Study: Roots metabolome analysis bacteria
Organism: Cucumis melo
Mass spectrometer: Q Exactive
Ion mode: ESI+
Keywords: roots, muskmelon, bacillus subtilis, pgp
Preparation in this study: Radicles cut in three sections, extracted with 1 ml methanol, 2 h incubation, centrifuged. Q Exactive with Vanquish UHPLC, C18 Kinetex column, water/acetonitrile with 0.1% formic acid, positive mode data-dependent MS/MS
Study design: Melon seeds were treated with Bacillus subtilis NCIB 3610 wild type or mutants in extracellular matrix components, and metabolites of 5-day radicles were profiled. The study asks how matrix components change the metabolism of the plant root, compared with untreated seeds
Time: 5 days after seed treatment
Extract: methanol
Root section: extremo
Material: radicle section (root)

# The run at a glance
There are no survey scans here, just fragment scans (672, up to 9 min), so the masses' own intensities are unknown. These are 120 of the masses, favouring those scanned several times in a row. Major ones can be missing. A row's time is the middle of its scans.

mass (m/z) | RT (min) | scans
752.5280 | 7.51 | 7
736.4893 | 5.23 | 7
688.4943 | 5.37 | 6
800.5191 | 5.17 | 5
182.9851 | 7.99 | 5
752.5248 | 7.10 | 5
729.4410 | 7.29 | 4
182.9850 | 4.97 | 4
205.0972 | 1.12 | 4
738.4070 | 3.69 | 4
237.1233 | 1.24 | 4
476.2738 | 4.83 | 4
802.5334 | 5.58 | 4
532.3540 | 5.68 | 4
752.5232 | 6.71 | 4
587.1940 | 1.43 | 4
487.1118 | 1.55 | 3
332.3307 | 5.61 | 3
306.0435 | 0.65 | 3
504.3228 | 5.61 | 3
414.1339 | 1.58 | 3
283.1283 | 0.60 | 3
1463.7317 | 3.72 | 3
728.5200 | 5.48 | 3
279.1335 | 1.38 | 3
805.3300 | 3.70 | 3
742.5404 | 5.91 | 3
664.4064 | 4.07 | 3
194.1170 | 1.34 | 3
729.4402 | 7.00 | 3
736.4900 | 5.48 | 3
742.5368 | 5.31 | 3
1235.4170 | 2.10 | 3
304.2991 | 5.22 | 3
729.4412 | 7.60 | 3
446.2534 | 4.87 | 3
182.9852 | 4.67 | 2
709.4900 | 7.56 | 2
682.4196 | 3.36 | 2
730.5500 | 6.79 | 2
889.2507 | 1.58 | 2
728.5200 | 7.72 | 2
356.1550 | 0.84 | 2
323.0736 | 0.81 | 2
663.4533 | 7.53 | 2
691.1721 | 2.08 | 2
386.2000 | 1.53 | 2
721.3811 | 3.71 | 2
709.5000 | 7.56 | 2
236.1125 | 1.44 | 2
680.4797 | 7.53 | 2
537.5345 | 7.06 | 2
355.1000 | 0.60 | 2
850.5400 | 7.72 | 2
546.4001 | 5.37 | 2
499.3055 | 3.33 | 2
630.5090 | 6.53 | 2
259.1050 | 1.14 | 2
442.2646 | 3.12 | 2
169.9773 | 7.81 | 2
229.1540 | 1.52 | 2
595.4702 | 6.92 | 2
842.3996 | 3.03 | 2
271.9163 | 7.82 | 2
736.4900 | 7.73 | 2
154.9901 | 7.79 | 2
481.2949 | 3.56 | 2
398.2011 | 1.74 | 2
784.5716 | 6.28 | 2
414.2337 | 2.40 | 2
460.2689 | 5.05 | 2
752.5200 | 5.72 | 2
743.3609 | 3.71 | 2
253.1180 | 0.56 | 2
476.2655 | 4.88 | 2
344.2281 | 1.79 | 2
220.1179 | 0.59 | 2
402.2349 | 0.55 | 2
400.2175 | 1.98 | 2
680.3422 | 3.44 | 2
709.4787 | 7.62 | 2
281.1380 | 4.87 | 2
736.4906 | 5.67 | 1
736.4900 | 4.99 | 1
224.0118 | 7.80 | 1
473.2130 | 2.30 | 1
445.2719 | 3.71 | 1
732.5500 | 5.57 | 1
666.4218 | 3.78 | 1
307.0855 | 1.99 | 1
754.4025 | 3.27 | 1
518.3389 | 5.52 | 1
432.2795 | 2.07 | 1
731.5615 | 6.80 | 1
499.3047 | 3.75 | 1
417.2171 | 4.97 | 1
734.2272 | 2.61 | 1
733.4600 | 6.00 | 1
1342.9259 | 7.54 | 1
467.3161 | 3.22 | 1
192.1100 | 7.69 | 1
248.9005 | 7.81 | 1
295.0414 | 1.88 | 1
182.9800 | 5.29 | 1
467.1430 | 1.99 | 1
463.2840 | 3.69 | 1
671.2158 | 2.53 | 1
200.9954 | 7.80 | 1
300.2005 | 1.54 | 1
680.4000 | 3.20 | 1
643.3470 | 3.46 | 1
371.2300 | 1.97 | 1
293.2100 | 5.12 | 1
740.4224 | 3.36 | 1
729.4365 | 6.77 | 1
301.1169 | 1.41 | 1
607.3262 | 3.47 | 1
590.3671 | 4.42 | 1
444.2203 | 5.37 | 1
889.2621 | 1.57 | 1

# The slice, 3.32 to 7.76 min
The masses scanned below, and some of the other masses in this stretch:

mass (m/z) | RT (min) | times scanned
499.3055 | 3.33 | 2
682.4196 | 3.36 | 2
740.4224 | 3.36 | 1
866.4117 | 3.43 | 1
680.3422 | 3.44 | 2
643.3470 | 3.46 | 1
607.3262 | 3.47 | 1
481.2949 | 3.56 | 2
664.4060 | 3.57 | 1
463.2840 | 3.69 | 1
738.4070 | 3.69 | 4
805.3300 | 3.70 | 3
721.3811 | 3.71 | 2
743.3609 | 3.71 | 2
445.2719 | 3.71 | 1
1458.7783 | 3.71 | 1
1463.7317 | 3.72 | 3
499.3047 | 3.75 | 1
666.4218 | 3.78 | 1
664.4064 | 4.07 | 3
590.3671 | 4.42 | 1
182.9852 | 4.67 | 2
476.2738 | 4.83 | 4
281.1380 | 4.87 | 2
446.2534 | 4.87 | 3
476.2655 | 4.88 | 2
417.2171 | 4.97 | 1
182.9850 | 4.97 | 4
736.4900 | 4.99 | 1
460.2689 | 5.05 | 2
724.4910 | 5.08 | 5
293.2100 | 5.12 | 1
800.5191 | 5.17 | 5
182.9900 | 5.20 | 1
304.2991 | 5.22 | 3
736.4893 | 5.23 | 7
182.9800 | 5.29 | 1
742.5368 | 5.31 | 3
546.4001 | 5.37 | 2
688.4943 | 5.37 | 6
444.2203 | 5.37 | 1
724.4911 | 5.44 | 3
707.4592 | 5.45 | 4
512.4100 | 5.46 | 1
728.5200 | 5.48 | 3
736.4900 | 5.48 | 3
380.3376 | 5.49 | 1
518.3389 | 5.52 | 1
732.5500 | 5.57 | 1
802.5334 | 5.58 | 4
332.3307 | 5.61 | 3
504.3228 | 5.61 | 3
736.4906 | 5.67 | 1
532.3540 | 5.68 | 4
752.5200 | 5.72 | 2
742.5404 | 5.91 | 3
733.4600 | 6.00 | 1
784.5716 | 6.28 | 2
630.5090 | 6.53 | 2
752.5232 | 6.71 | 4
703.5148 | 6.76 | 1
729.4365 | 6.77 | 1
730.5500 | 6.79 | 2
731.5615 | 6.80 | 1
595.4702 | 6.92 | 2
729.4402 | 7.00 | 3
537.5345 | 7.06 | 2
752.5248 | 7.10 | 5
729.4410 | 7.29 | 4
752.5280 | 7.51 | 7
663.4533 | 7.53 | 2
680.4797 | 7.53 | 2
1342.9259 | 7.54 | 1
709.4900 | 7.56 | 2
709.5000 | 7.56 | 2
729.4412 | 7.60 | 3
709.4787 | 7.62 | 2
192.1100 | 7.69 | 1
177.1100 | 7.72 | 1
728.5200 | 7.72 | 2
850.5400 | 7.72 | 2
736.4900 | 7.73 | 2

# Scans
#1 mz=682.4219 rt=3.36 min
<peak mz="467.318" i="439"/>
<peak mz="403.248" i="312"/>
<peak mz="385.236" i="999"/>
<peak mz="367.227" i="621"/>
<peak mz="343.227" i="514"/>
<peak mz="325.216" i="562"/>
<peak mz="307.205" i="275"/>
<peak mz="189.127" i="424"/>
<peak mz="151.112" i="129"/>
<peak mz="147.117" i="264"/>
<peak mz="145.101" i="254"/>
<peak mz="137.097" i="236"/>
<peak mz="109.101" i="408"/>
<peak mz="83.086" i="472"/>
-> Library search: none. Ranked ion formulas (unconfirmed): C40H61NO6P+, score 0.09. Low-mass fragments fit 151.112 C10H15O+, 147.117 C11H15+, 145.101 C11H13+, 137.097 C9H13O+, 109.101 C8H13+, 83.086 C6H11+.

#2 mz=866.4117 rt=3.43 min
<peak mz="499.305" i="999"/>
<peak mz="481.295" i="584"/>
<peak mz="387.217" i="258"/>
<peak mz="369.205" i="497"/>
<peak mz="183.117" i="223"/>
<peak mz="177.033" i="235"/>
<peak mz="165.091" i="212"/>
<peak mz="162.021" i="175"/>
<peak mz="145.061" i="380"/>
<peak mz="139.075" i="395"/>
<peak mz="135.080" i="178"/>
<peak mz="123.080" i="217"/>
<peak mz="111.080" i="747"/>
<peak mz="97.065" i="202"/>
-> Best ion formula, uncertain: C42H64N3O14S+.
Candidates for C42H63N3O14S [M+H]+, with the chance of each:
  CC(=O)OC(C)(C)C(CC(=O)C(C)(O)C1C(O)CC2(C)C3CC=C4C(CC(O)C(=O)C4(C)C)C3(C)C(=O)CC12C)SCC(NC(=O)CCC(N)C(=O)O)C(=O)NCC(=O)O (in silico), p=15%
  something else, p=85%
Peaks:
  97.065 C6H9O+
  111.080 C7H11O+
  123.080 C8H11O+
  135.080 C9H11O+
  139.075 C8H11O2+
  145.061 C5H9N2O3+
  162.021 C5H8NO3S+
  165.091 C10H13O2+
  183.117 C14H15+

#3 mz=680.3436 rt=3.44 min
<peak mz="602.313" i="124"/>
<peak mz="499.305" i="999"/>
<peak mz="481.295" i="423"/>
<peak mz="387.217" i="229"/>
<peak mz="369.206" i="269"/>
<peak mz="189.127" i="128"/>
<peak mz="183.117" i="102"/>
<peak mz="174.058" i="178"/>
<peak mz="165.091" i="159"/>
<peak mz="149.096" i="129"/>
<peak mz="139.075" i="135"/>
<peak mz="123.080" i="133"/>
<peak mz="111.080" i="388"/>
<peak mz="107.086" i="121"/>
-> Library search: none. Ranked ion formulas (unconfirmed): C38H50NO10+, score 0.48. Low-mass fragments fit 149.096 C10H13O+, 123.080 C8H11O+, 111.080 C7H11O+, 107.086 C8H11+.

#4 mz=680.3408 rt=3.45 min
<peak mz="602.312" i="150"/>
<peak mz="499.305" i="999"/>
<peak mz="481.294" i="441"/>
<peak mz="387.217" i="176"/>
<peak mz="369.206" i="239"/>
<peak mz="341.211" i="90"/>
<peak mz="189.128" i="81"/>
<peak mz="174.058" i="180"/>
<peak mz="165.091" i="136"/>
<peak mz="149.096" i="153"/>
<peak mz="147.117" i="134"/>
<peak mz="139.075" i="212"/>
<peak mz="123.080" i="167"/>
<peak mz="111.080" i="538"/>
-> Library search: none. Ranked ion formulas (unconfirmed): C38H50NO10+, score 0.09. Low-mass fragments fit 165.091 C10H13O2+, 149.096 C10H13O+, 147.117 C11H15+, 123.080 C8H11O+, 111.080 C7H11O+.

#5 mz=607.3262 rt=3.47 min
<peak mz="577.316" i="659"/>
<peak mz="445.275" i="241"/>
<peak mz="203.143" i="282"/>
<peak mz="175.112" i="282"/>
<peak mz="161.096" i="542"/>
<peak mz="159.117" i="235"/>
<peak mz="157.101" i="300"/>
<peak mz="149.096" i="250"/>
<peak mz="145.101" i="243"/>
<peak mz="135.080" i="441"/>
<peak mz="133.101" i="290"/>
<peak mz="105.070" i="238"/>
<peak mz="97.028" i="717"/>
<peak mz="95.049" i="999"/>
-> Best ion formula, uncertain: C36H47O8+. This ion alone may not settle the call.
Peaks:
  95.049 C6H7O+
  97.028 C5H5O2+
  105.070 C8H9+
  133.101 C10H13+
  135.080 C9H11O+
  145.101 C11H13+
  149.096 C10H13O+
  157.101 C12H13+
  159.117 C12H15+
  161.096 C11H13O+
  175.112 C12H15O+
  203.143 C14H19O+
  445.275 C30H37O3+
  577.316 C35H45O7+

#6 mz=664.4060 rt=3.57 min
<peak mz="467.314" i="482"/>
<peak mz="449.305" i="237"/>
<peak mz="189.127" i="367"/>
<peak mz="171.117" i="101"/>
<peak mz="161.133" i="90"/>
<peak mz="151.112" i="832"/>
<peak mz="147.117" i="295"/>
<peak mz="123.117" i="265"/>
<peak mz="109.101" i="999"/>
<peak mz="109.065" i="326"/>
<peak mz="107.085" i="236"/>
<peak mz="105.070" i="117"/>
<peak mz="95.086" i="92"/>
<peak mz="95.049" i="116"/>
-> C36H58NO10+; most likely C36H54O10 as [M+NH4]+. No structure assigned.
Peaks:
  95.049 C6H7O+
  95.086 C7H11+
  105.070 C8H9+
  107.085 C8H11+
  109.065 C7H9O+
  109.101 C8H13+
  123.117 C9H15+
  147.117 C11H15+
  151.112 C10H15O+
  161.133 C12H17+
  171.117 C13H15+
  189.127 C13H17O+
  467.314 C30H43O4+

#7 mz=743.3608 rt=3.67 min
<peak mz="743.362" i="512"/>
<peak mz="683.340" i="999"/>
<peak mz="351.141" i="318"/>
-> Likely Cucurbitacin B 2-O-beta-D-glucoside, CC(=O)OC(C)(C)C=CC(=O)C(C)(O)C1C(O)CC2(C)C3CC=C4C(CC(OC5OC(CO)C(O)C(O)C5O)C(=O)C4(C)C)C3(C)C(=O)CC12C or a close isomer (C38H56O13, [M+Na]+).
Candidates for C38H56O13 [M+Na]+, with the chance of each:
  Cucurbitacin B 2-O-beta-D-glucoside, CC(=O)OC(C)(C)C=CC(=O)C(C)(O)C1C(O)CC2(C)C3CC=C4C(CC(OC5OC(CO)C(O)C(O)C5O)C(=O)C4(C)C)C3(C)C(=O)CC12C, p=19%
  CC(=O)OC(C)(C)C=CC(=O)C(C)(O)C1C(OC2OC(CO)C(O)C(O)C2O)CC2(C)C3CC=C4C(CC(O)C(=O)C4(C)C)C3(C)C(=O)CC12C, p=4%
  CC(=O)OC1CC2(C)C3CC=C4C(CC(OC5OC(CO)C(O)C(O)C5O)C(=O)C4(C)C)C3(C)C(=O)CC2(C)C1C(C)(O)C(=O)C=CC(C)(C)O (in silico), p=4%
  something else, p=73%
Peaks:
  351.141 C16H24NaO7+
  683.340 C36H52NaO11+
  743.362 C38H56NaO13+ (precursor)

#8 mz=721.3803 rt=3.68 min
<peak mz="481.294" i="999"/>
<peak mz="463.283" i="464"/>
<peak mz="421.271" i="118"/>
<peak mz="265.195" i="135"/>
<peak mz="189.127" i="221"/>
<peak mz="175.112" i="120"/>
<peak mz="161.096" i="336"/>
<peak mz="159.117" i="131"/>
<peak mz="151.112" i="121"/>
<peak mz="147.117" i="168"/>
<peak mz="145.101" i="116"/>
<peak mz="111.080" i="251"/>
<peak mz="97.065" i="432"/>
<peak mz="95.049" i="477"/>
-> Comes out with scan 7, and together they fit one molecule, C38H56O13, as [M+Na]+ there and [M+H]+ here. Cucurbitacin B 2-O-beta-D-glucoside, C38H56O13, [M+H]+, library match (level 2). SMILES CC(=O)OC(C)(C)C=CC(=O)C(C)(O)C1C(O)CC2(C)C3CC=C4C(CC(OC5OC(CO)C(O)C(O)C5O)C(=O)C4(C)C)C3(C)C(=O)CC12C A positional isomer or stereoisomer could give the same spectrum.
Peaks:
  95.049 C6H7O+
  97.065 C6H9O+
  111.080 C7H11O+
  145.101 C11H13+
  147.117 C11H15+
  151.112 C10H15O+
  159.117 C12H15+
  161.096 C11H13O+
  175.112 C12H15O+
  189.127 C13H17O+
  265.195 C20H25+
  421.271 C28H37O3+
  463.283 C30H39O4+
  481.294 C30H41O5+

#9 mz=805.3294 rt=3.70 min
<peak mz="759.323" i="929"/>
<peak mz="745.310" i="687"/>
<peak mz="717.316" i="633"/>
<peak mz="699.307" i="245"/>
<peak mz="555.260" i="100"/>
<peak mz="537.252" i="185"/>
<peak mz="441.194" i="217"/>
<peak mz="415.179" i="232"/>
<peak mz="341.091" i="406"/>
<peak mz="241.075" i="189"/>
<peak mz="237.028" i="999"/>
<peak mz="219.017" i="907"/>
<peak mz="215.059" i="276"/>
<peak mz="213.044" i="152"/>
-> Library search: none. No confident formula. Neutral losses: CH2O2 to 759.323, C2H4O2 to 745.310.

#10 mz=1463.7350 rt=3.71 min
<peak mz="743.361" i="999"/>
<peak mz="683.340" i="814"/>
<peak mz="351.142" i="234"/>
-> Comes out with scan 7, and the two masses fit one molecule, C38H56O13, as [M+Na]+ there and [2M+Na]+ here. The ion is then C76H112NaO26+.

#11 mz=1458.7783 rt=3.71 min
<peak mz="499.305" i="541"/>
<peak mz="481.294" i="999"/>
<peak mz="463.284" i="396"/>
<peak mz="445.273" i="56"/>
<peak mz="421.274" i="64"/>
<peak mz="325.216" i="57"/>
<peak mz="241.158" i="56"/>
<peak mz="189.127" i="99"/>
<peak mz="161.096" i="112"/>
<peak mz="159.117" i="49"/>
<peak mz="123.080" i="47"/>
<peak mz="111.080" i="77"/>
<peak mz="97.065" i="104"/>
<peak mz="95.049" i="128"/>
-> Likely Cucurbitacin B 2-O-beta-D-glucoside, CC(=O)OC(C)(C)C=CC(=O)C(C)(O)C1C(O)CC2(C)C3CC=C4C(CC(OC5OC(CO)C(O)C(O)C5O)C(=O)C4(C)C)C3(C)C(=O)CC12C or a close isomer (C38H56O13, [2M+NH4]+). This ion alone may not settle the call.
Peaks:
  95.049 C6H7O+
  97.065 C6H9O+
  111.080 C7H11O+
  123.080 C8H11O+
  159.117 C12H15+
  161.096 C11H13O+
  189.127 C13H17O+
  241.158 C17H21O+
  325.216 C22H29O2+
  421.274 C28H37O3+
  445.273 C30H37O3+
  463.284 C30H39O4+
  481.294 C30H41O5+
  499.305 C30H43O6+

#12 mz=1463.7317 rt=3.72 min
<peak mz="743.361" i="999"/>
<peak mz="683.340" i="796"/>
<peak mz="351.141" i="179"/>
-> Appears at about the same time as scan 7, and the two masses fit one molecule, C38H56O13, as [M+Na]+ there and [2M+Na]+ here. So this ion is probably C76H112NaO26+.

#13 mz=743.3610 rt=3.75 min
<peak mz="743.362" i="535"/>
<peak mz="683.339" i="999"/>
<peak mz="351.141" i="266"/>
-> Likely Cucurbitacin B 2-O-beta-D-glucoside, CC(=O)OC(C)(C)C=CC(=O)C(C)(O)C1C(O)CC2(C)C3CC=C4C(CC(OC5OC(CO)C(O)C(O)C5O)C(=O)C4(C)C)C3(C)C(=O)CC12C or a close isomer (C38H56O13, [M+Na]+). Likely class: Steroids and steroid derivatives.
Candidates for C38H56O13 [M+Na]+, with the chance of each:
  Cucurbitacin B 2-O-beta-D-glucoside, CC(=O)OC(C)(C)C=CC(=O)C(C)(O)C1C(O)CC2(C)C3CC=C4C(CC(OC5OC(CO)C(O)C(O)C5O)C(=O)C4(C)C)C3(C)C(=O)CC12C, p=19%
  CC(=O)OC1CC2(C)C3CC=C4C(CC(OC5OC(CO)C(O)C(O)C5O)C(=O)C4(C)C)C3(C)C(=O)CC2(C)C1C(C)(O)C(=O)C=CC(C)(C)O (in silico), p=4%
  CC(=O)OC(C)(C)C=CC(=O)C(C)(O)C1C(OC2OC(CO)C(O)C(O)C2O)CC2(C)C3CC=C4C(CC(O)C(=O)C4(C)C)C3(C)C(=O)CC12C, p=3%
  something else, p=74%
Peaks:
  351.141 C16H24NaO7+
  683.339 C36H52NaO11+
  743.362 C38H56NaO13+ (precursor)

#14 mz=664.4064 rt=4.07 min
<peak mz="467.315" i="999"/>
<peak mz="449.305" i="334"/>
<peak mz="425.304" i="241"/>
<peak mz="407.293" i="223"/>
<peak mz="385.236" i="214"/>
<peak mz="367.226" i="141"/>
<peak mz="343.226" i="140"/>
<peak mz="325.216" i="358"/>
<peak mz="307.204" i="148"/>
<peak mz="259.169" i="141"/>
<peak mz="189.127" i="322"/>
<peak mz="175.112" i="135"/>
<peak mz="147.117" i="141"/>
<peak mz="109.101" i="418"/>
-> C36H58NO10+; most likely C36H54O10 as [M+NH4]+. No structure assigned.
Candidates for C36H54O10 [M+NH4]+, with the chance of each:
  CC(C)=CC1CC(C)(O)C2C(CC3(C)C4CC=C5C(CC(OC6OC(CO)C(O)C(O)C6O)C(=O)C5(C)C)C4(C)C(=O)CC23C)O1 (in silico), p=12%
  something else, p=88%
Peaks:
  109.101 C8H13+
  147.117 C11H15+
  175.112 C12H15O+
  189.127 C13H17O+
  259.169 C17H23O2+
  325.216 C22H29O2+
  343.226 C22H31O3+
  367.226 C24H31O3+
  385.236 C24H33O4+
  407.293 C28H39O2+
  425.304 C28H41O3+
  467.315 C30H43O4+

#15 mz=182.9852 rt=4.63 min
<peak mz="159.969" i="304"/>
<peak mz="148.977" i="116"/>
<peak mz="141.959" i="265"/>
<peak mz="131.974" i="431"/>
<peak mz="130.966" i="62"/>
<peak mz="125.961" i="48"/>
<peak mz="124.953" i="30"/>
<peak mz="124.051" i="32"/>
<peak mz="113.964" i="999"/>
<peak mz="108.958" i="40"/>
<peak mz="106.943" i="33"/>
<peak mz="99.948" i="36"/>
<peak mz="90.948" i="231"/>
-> Reads as inorganic or metal-containing ion.

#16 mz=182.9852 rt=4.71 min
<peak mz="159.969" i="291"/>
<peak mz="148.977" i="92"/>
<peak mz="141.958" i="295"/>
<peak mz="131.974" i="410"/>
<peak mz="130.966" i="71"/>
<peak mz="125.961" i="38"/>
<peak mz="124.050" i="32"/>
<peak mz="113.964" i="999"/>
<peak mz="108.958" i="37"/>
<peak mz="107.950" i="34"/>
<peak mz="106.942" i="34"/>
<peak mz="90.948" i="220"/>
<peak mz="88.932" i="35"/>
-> Reads as inorganic or metal-containing ion.

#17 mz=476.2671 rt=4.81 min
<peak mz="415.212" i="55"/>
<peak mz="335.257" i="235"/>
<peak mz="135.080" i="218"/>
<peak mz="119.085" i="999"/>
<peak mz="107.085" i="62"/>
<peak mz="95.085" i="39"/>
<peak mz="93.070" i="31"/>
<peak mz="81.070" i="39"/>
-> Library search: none. Ranked ion formulas (unconfirmed): C23H42NO7S+, score 0.43. Low-mass fragments fit 135.080 C9H11O+, 119.085 C9H11+, 107.085 C8H11+.

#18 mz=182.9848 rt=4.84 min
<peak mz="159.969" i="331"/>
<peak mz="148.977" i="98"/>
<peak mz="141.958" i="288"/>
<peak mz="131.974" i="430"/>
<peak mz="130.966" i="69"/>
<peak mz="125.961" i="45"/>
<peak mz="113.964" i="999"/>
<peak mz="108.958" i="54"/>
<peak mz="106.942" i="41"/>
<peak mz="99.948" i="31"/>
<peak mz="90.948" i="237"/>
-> Reads as inorganic or metal-containing ion.

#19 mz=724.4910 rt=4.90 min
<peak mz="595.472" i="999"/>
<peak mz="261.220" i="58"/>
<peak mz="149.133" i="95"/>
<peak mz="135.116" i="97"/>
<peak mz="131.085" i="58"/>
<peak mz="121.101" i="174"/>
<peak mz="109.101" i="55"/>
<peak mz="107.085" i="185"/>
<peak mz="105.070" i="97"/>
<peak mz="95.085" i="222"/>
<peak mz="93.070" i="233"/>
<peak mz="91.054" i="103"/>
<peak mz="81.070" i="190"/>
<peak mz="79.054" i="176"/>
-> Likely CCC=CCC=CCC=CCCCCCCCC(=O)OCC(COP(=O)(O)OC)OC(=O)CCCCCCCC=CCC=CCC=CCC or a close isomer (C40H67O8P, [M+NH4]+).
Peaks:
  79.054 C6H7+
  81.070 C6H9+
  91.054 C7H7+
  93.070 C7H9+
  95.085 C7H11+
  105.070 C8H9+
  107.085 C8H11+
  109.101 C8H13+
  121.101 C9H13+
  131.085 C10H11+
  135.116 C10H15+
  149.133 C11H17+
  261.220 C18H29O+

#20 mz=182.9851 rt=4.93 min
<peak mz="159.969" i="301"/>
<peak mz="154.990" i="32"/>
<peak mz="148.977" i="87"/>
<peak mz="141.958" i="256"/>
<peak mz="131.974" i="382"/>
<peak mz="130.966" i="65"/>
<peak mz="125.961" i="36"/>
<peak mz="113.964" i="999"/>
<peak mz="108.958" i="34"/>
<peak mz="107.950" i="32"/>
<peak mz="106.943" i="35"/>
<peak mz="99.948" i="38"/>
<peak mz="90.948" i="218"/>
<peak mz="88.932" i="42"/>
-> Reads as inorganic or metal-containing ion.

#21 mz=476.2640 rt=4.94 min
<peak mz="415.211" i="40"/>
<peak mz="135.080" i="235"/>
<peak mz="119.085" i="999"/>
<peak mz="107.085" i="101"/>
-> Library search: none. Ranked ion formulas (unconfirmed): C26H38NO7+, score 0.80. If C26H38NO7+: fragment formulas: 415.211 C24H31O6+, 135.080 C9H11O+, 119.085 C9H11+, 107.085 C8H11+.

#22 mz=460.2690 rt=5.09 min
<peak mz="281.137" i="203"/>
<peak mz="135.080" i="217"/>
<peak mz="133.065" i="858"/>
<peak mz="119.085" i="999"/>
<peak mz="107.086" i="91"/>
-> Best ion formula, uncertain: C26H38NO6+.
Peaks:
  107.086 C8H11+
  119.085 C9H11+
  133.065 C9H9O+
  135.080 C9H11O+
  281.137 C15H21O5+

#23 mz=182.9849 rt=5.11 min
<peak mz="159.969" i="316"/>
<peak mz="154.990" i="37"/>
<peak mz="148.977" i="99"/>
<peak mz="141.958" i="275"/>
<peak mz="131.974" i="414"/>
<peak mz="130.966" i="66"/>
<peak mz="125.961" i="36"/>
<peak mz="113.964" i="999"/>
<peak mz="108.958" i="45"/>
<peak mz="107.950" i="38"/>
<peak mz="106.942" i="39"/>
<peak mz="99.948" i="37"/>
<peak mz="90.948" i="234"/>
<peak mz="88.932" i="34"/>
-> Probably not a sample metabolite as such: iron adduct ion, FeC5H7N2O2+.

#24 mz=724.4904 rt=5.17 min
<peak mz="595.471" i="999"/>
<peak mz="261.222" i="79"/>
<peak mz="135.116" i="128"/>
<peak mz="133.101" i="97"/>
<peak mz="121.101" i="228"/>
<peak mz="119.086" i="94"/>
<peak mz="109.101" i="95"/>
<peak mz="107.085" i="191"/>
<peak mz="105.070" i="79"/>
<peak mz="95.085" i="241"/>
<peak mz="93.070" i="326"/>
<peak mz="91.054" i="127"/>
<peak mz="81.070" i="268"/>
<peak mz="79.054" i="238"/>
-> Best ion formula, uncertain: C38H72NNaO8P+. This ion alone may not settle the call.
Peaks:
  79.054 C6H7+
  81.070 C6H9+
  91.054 C7H7+
  93.070 C7H9+
  95.085 C7H11+
  105.070 C8H9+
  107.085 C8H11+
  109.101 C8H13+
  119.086 C9H11+
  121.101 C9H13+
  133.101 C10H13+
  135.116 C10H15+
  261.222 C18H29O+

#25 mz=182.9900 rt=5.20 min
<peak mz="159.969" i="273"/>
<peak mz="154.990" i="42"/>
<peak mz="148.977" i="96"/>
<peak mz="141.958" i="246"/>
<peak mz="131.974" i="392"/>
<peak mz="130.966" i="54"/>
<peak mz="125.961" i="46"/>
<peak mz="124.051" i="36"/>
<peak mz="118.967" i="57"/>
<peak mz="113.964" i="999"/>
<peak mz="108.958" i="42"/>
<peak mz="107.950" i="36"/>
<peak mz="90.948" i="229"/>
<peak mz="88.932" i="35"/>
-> Reads as inorganic or metal-containing ion.

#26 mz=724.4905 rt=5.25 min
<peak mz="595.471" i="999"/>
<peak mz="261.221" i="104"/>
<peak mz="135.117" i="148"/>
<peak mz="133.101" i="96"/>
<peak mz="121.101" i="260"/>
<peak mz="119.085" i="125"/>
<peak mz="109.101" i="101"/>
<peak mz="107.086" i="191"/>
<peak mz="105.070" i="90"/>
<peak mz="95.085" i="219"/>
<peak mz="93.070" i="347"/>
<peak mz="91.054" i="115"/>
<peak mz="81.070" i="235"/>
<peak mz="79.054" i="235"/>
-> Best ion formula, uncertain: C38H72NNaO8P+. This ion alone may not settle the call.
Peaks:
  79.054 C6H7+
  81.070 C6H9+
  91.054 C7H7+
  93.070 C7H9+
  95.085 C7H11+
  105.070 C8H9+
  107.086 C8H11+
  109.101 C8H13+
  119.085 C9H11+
  121.101 C9H13+
  133.101 C10H13+
  135.117 C10H15+
  261.221 C18H29O+

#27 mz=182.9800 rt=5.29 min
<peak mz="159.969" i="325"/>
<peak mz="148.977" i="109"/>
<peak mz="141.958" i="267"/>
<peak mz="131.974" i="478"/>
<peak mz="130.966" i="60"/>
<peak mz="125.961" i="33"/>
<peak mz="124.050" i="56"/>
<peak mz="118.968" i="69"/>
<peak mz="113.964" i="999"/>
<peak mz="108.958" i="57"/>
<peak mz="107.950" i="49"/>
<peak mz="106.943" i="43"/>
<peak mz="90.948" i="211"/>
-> Reads as inorganic or metal-containing ion.

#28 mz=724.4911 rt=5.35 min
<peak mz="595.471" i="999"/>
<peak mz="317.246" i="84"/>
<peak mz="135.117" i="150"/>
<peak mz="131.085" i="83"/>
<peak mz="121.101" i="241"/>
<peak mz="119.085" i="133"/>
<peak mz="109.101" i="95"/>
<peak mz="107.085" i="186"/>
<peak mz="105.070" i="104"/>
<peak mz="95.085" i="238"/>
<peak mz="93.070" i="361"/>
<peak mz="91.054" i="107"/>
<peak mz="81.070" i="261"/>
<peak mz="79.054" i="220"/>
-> Best ion formula, uncertain: C38H72NNaO8P+. This ion alone may not settle the call.
Peaks:
  79.054 C6H7+
  81.070 C6H9+
  91.054 C7H7+
  93.070 C7H9+
  95.085 C7H11+
  105.070 C8H9+
  107.085 C8H11+
  109.101 C8H13+
  119.085 C9H11+
  121.101 C9H13+
  131.085 C10H11+
  135.117 C10H15+

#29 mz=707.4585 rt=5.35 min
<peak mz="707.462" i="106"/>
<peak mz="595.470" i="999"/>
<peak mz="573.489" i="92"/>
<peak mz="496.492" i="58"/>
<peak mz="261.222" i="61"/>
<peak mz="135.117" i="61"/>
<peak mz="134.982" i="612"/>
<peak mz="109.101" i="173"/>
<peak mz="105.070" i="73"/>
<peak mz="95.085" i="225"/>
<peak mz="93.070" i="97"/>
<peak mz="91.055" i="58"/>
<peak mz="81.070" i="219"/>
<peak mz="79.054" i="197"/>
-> C38H69NaO8P+; most likely C38H69O8P as [M+Na]+. No structure assigned.
Peaks:
  79.054 C6H7+
  81.070 C6H9+
  91.055 C7H7+
  93.070 C7H9+
  95.085 C7H11+
  105.070 C8H9+
  109.101 C8H13+
  134.982 CH5NaO4P+
  135.117 C10H15+
  261.222 C18H29O+
  573.489 C37H65O4+
  707.462 C38H69NaO8P+ (precursor)

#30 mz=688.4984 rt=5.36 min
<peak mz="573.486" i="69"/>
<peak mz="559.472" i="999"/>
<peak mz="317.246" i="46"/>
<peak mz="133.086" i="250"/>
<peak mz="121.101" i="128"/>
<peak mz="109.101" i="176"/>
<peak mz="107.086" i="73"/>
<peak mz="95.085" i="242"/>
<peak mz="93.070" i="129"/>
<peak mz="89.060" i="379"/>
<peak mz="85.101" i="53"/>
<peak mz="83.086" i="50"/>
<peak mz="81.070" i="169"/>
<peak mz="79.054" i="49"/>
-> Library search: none. Ranked ion formulas (unconfirmed): C37H70NO10+, score 0.57. If C37H70NO10+: peaks explained: 559.472 C36H63O4+, 317.246 C21H33O2+, 121.101 C9H13+, 109.101 C8H13+, 107.086 C8H11+, 95.085 C7H11+, 93.070 C7H9+, 85.101 C6H13+, 83.086 C6H11+, 81.070 C6H9+, 79.054 C6H7+.

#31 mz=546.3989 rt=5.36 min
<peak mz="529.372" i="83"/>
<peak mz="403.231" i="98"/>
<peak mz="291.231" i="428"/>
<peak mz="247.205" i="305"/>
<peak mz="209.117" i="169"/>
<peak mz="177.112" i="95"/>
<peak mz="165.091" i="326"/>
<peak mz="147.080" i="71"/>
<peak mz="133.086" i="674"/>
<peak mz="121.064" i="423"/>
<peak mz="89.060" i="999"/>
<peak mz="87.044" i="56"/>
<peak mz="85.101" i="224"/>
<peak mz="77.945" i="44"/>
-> Tentatively CCCCCCCCCc1ccc(OCCOCCOCCOCCOCCOCCOCCO)cc1 or a related isomer (C29H52O8, [M+NH4]+).
Candidates for C29H52O8 [M+NH4]+, with the chance of each:
  CCCCCCCCCc1ccc(OCCOCCOCCOCCOCCOCCOCCO)cc1, p=22%
  CCCCCCC(C)(C)c1ccc(OCCOCCOCCOCCOCCOCCOCCO)cc1, p=18%
  something else, p=60%
Peaks:
  85.101 C6H13+
  87.044 C4H7O2+
  121.064 C8H9O+
  147.080 C10H11O+
  165.091 C10H13O2+
  209.117 C12H17O3+
  247.205 C17H27O+
  291.231 C19H31O2+
  403.231 C20H35O8+
  529.372 C29H53O8+

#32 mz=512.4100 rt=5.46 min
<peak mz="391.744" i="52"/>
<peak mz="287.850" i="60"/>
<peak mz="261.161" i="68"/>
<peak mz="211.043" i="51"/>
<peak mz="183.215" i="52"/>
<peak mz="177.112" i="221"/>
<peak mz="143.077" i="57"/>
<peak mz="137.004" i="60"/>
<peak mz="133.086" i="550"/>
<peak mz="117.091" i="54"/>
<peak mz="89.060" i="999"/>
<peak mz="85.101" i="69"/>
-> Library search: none. No confident formula. Low-mass fragments fit 133.086 C6H13O3+, 89.060 C4H9O2+, 85.101 C6H13+.

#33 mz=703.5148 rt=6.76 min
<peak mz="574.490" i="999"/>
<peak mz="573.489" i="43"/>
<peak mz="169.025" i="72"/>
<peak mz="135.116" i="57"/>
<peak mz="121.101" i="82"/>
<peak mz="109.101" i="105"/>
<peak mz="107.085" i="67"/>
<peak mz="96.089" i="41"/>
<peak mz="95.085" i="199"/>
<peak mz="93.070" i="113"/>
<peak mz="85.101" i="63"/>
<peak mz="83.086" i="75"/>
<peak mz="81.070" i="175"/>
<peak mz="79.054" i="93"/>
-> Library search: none. No confident formula. Low-mass fragments fit 135.116 C10H15+, 121.101 C9H13+, 109.101 C8H13+, 107.085 C8H11+, 95.085 C7H11+, 93.070 C7H9+, 85.101 C6H13+, 83.086 C6H11+, 81.070 C6H9+, 79.054 C6H7+.

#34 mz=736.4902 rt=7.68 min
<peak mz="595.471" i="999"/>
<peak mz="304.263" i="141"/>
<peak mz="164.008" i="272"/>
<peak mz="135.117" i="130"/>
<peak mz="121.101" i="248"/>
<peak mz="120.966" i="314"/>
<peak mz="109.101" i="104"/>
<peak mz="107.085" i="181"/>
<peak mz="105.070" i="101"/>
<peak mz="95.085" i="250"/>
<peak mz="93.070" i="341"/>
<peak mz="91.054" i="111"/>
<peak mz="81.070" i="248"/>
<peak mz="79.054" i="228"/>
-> C39H72NNaO8P+; most likely C39H72NO8P as [M+Na]+. No structure assigned. Likely class: Glycerophospholipids.
Peaks:
  79.054 C6H7+
  81.070 C6H9+
  91.054 C7H7+
  93.070 C7H9+
  95.085 C7H11+
  105.070 C8H9+
  107.085 C8H11+
  109.101 C8H13+
  121.101 C9H13+
  135.117 C10H15+
  164.008 C2H8NNaO4P+
  304.263 C20H34NO+

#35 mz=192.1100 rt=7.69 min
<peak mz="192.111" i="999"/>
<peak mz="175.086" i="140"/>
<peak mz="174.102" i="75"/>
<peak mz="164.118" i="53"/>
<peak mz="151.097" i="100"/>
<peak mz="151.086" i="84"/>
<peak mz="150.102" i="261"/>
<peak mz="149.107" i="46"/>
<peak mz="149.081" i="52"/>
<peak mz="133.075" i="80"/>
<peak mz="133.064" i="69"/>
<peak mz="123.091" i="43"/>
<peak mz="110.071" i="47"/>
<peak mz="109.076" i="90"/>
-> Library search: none. No confident formula. Low-mass fragments fit 150.102 C8H12N3+, 123.091 C7H11N2+, 109.076 C6H9N2+.

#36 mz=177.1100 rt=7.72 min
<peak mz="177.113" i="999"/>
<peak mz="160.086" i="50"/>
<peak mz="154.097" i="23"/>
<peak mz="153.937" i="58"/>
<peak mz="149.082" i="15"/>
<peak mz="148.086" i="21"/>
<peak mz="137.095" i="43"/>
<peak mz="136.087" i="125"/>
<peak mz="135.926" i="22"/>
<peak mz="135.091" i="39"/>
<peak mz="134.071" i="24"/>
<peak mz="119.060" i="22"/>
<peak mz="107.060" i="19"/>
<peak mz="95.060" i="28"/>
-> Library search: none. No confident formula. Low-mass fragments fit 95.060 C5H7N2+.

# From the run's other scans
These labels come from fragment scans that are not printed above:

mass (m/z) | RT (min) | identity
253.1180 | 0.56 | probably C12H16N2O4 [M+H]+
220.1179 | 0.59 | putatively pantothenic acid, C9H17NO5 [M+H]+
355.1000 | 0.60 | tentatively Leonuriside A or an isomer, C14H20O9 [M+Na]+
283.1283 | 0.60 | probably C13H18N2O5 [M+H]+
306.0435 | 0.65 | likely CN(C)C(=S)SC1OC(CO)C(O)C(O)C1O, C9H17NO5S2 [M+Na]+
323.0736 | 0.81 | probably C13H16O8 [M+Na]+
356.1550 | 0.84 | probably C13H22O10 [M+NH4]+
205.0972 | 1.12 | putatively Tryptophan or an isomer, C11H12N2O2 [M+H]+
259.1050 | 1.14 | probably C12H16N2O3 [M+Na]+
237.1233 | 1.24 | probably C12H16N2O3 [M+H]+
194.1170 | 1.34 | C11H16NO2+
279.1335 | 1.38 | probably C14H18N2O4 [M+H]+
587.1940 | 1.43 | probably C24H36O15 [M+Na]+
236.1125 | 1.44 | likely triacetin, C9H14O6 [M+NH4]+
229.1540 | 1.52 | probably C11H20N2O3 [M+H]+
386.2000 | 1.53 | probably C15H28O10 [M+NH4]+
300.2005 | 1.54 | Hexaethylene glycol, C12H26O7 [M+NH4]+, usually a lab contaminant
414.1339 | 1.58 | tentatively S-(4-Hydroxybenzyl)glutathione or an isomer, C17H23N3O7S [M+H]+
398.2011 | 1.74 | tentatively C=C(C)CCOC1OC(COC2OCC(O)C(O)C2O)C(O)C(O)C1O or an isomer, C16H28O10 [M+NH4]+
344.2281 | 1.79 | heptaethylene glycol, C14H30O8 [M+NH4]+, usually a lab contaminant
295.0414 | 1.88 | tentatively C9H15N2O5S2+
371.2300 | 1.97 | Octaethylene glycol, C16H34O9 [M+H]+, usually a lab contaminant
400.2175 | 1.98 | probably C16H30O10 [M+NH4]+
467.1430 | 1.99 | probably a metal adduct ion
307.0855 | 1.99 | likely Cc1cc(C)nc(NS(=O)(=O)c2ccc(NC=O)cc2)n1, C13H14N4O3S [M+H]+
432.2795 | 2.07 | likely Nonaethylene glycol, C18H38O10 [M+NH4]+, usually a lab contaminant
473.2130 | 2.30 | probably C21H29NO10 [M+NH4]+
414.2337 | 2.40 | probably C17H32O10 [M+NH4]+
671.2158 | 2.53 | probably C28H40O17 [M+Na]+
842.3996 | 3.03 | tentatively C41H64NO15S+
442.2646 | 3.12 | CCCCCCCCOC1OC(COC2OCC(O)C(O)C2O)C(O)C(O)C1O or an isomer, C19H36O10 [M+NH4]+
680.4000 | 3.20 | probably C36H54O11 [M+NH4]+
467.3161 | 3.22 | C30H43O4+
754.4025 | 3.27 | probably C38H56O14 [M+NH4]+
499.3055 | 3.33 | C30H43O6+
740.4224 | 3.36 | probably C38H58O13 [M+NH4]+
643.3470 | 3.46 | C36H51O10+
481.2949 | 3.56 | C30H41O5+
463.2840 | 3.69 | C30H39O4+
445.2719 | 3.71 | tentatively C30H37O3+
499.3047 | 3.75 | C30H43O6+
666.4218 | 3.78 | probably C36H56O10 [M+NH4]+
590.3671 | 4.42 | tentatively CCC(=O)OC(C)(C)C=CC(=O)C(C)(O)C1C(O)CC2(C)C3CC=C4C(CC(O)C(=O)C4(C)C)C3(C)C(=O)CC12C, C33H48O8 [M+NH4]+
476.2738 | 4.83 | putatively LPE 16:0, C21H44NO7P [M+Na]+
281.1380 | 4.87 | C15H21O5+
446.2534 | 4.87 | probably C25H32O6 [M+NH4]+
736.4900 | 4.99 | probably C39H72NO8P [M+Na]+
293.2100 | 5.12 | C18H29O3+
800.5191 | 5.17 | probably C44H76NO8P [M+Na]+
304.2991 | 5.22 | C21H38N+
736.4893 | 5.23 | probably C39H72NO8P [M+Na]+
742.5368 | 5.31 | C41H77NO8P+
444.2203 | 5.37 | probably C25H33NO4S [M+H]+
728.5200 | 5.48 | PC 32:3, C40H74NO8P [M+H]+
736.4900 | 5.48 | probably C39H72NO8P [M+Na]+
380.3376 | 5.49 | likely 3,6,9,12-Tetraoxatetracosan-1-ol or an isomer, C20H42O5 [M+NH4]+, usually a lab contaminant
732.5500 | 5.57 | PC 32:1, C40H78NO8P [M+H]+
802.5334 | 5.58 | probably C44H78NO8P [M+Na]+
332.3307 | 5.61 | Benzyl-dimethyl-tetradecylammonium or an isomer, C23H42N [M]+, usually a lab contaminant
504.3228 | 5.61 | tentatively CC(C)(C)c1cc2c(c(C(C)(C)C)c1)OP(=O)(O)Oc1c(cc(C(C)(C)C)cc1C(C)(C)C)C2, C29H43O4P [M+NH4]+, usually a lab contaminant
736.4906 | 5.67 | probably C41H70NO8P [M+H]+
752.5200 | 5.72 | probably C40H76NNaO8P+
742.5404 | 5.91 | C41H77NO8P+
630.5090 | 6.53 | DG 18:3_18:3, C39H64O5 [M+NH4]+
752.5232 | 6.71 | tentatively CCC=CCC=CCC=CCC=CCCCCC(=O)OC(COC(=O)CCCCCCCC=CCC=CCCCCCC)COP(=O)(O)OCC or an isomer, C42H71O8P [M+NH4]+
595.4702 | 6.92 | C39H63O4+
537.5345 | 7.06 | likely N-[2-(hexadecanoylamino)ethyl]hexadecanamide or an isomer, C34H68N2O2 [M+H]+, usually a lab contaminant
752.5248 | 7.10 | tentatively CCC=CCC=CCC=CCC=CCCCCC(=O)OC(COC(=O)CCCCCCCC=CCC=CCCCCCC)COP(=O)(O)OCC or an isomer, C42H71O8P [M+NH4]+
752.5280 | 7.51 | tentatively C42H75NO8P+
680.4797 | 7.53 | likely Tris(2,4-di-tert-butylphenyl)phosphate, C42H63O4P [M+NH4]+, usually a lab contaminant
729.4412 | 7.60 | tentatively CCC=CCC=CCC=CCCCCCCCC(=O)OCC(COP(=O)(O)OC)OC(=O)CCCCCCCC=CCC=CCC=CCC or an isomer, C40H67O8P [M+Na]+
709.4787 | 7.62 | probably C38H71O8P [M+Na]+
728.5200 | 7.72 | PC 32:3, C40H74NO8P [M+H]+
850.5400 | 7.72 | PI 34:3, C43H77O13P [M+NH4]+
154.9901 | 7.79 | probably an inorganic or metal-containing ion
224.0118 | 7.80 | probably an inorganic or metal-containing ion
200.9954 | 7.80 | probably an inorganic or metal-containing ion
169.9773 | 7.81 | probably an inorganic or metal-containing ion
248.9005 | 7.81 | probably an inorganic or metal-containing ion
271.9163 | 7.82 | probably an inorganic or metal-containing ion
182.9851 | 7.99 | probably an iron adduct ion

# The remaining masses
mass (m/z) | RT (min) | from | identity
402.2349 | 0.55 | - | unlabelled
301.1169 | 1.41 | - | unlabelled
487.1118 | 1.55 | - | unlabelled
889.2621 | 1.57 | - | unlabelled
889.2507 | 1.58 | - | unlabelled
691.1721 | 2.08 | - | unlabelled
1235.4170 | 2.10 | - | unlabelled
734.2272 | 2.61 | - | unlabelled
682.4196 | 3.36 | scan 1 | unlabelled
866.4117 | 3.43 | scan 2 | tentatively C42H64N3O14S+
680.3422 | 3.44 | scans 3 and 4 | unlabelled
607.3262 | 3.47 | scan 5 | tentatively C36H47O8+
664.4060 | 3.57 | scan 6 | probably C36H54O10 [M+NH4]+
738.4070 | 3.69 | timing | probably [M+NH4]+ of the molecule that gives 721.3811 (putatively Cucurbitacin B 2-O-beta-D-glucoside or an isomer)
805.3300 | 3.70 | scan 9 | unlabelled
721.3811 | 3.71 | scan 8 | putatively Cucurbitacin B 2-O-beta-D-glucoside or an isomer, C38H56O13 [M+H]+
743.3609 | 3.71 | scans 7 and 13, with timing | probably [M+Na]+ of the molecule that gives 721.3811 (putatively Cucurbitacin B 2-O-beta-D-glucoside or an isomer)
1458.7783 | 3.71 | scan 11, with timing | probably [2M+NH4]+ of the molecule that gives 721.3811 (putatively Cucurbitacin B 2-O-beta-D-glucoside or an isomer)
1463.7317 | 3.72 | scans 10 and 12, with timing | probably [2M+Na]+ of the molecule that gives 721.3811 (putatively Cucurbitacin B 2-O-beta-D-glucoside or an isomer)
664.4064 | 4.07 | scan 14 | probably C36H54O10 [M+NH4]+
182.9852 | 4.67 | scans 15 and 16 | probably an inorganic or metal-containing ion
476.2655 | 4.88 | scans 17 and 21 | unlabelled
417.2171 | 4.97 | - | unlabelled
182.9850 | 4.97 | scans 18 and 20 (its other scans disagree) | probably an inorganic or metal-containing ion
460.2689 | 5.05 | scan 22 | tentatively C26H38NO6+
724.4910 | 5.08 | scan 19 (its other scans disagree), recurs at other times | likely CCC=CCC=CCC=CCCCCCCCC(=O)OCC(COP(=O)(O)OC)OC(=O)CCCCCCCC=CCC=CCC=CCC or an isomer, C40H67O8P [M+NH4]+ (perhaps background, or a peak's tail)
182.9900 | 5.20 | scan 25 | probably an inorganic or metal-containing ion
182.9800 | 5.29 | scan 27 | probably an inorganic or metal-containing ion
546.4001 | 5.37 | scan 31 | tentatively CCCCCCCCCc1ccc(OCCOCCOCCOCCOCCOCCOCCO)cc1 or an isomer, C29H52O8 [M+NH4]+, usually a lab contaminant
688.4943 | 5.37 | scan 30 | unlabelled
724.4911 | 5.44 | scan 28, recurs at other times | tentatively C38H72NNaO8P+ (perhaps background, or a peak's tail)
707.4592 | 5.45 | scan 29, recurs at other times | probably C38H69O8P [M+Na]+ (perhaps background, or a peak's tail)
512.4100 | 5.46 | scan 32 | unlabelled
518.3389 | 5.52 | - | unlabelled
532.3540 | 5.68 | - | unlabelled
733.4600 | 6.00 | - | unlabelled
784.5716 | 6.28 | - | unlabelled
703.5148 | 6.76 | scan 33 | unlabelled
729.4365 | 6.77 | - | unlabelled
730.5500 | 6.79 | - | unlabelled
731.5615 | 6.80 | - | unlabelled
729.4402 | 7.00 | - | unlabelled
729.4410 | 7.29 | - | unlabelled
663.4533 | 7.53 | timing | probably [M+H]+ of the molecule that gives 680.4797 (likely Tris(2,4-di-tert-butylphenyl)phosphate), usually a lab contaminant
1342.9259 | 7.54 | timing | probably [2M+NH4]+ of the molecule that gives 680.4797 (likely Tris(2,4-di-tert-butylphenyl)phosphate), usually a lab contaminant
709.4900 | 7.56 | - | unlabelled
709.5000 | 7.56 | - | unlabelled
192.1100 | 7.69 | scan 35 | unlabelled
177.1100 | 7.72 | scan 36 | unlabelled
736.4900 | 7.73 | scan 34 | probably C39H72NO8P [M+Na]+

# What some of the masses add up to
- At 3.71 min, 5 masses probably come from one molecule, putatively Cucurbitacin B 2-O-beta-D-glucoside or an isomer (C38H56O13): 721.3811 [M+H]+, 743.3609 [M+Na]+, 738.4070 [M+NH4]+, 1463.7317 [2M+Na]+ and 1458.7783 [2M+NH4]+.
- At 7.53 min, 3 masses probably come from one molecule, likely Tris(2,4-di-tert-butylphenyl)phosphate (C42H63O4P), usually a lab contaminant: 680.4797 [M+NH4]+, 663.4533 [M+H]+ and 1342.9259 [2M+NH4]+.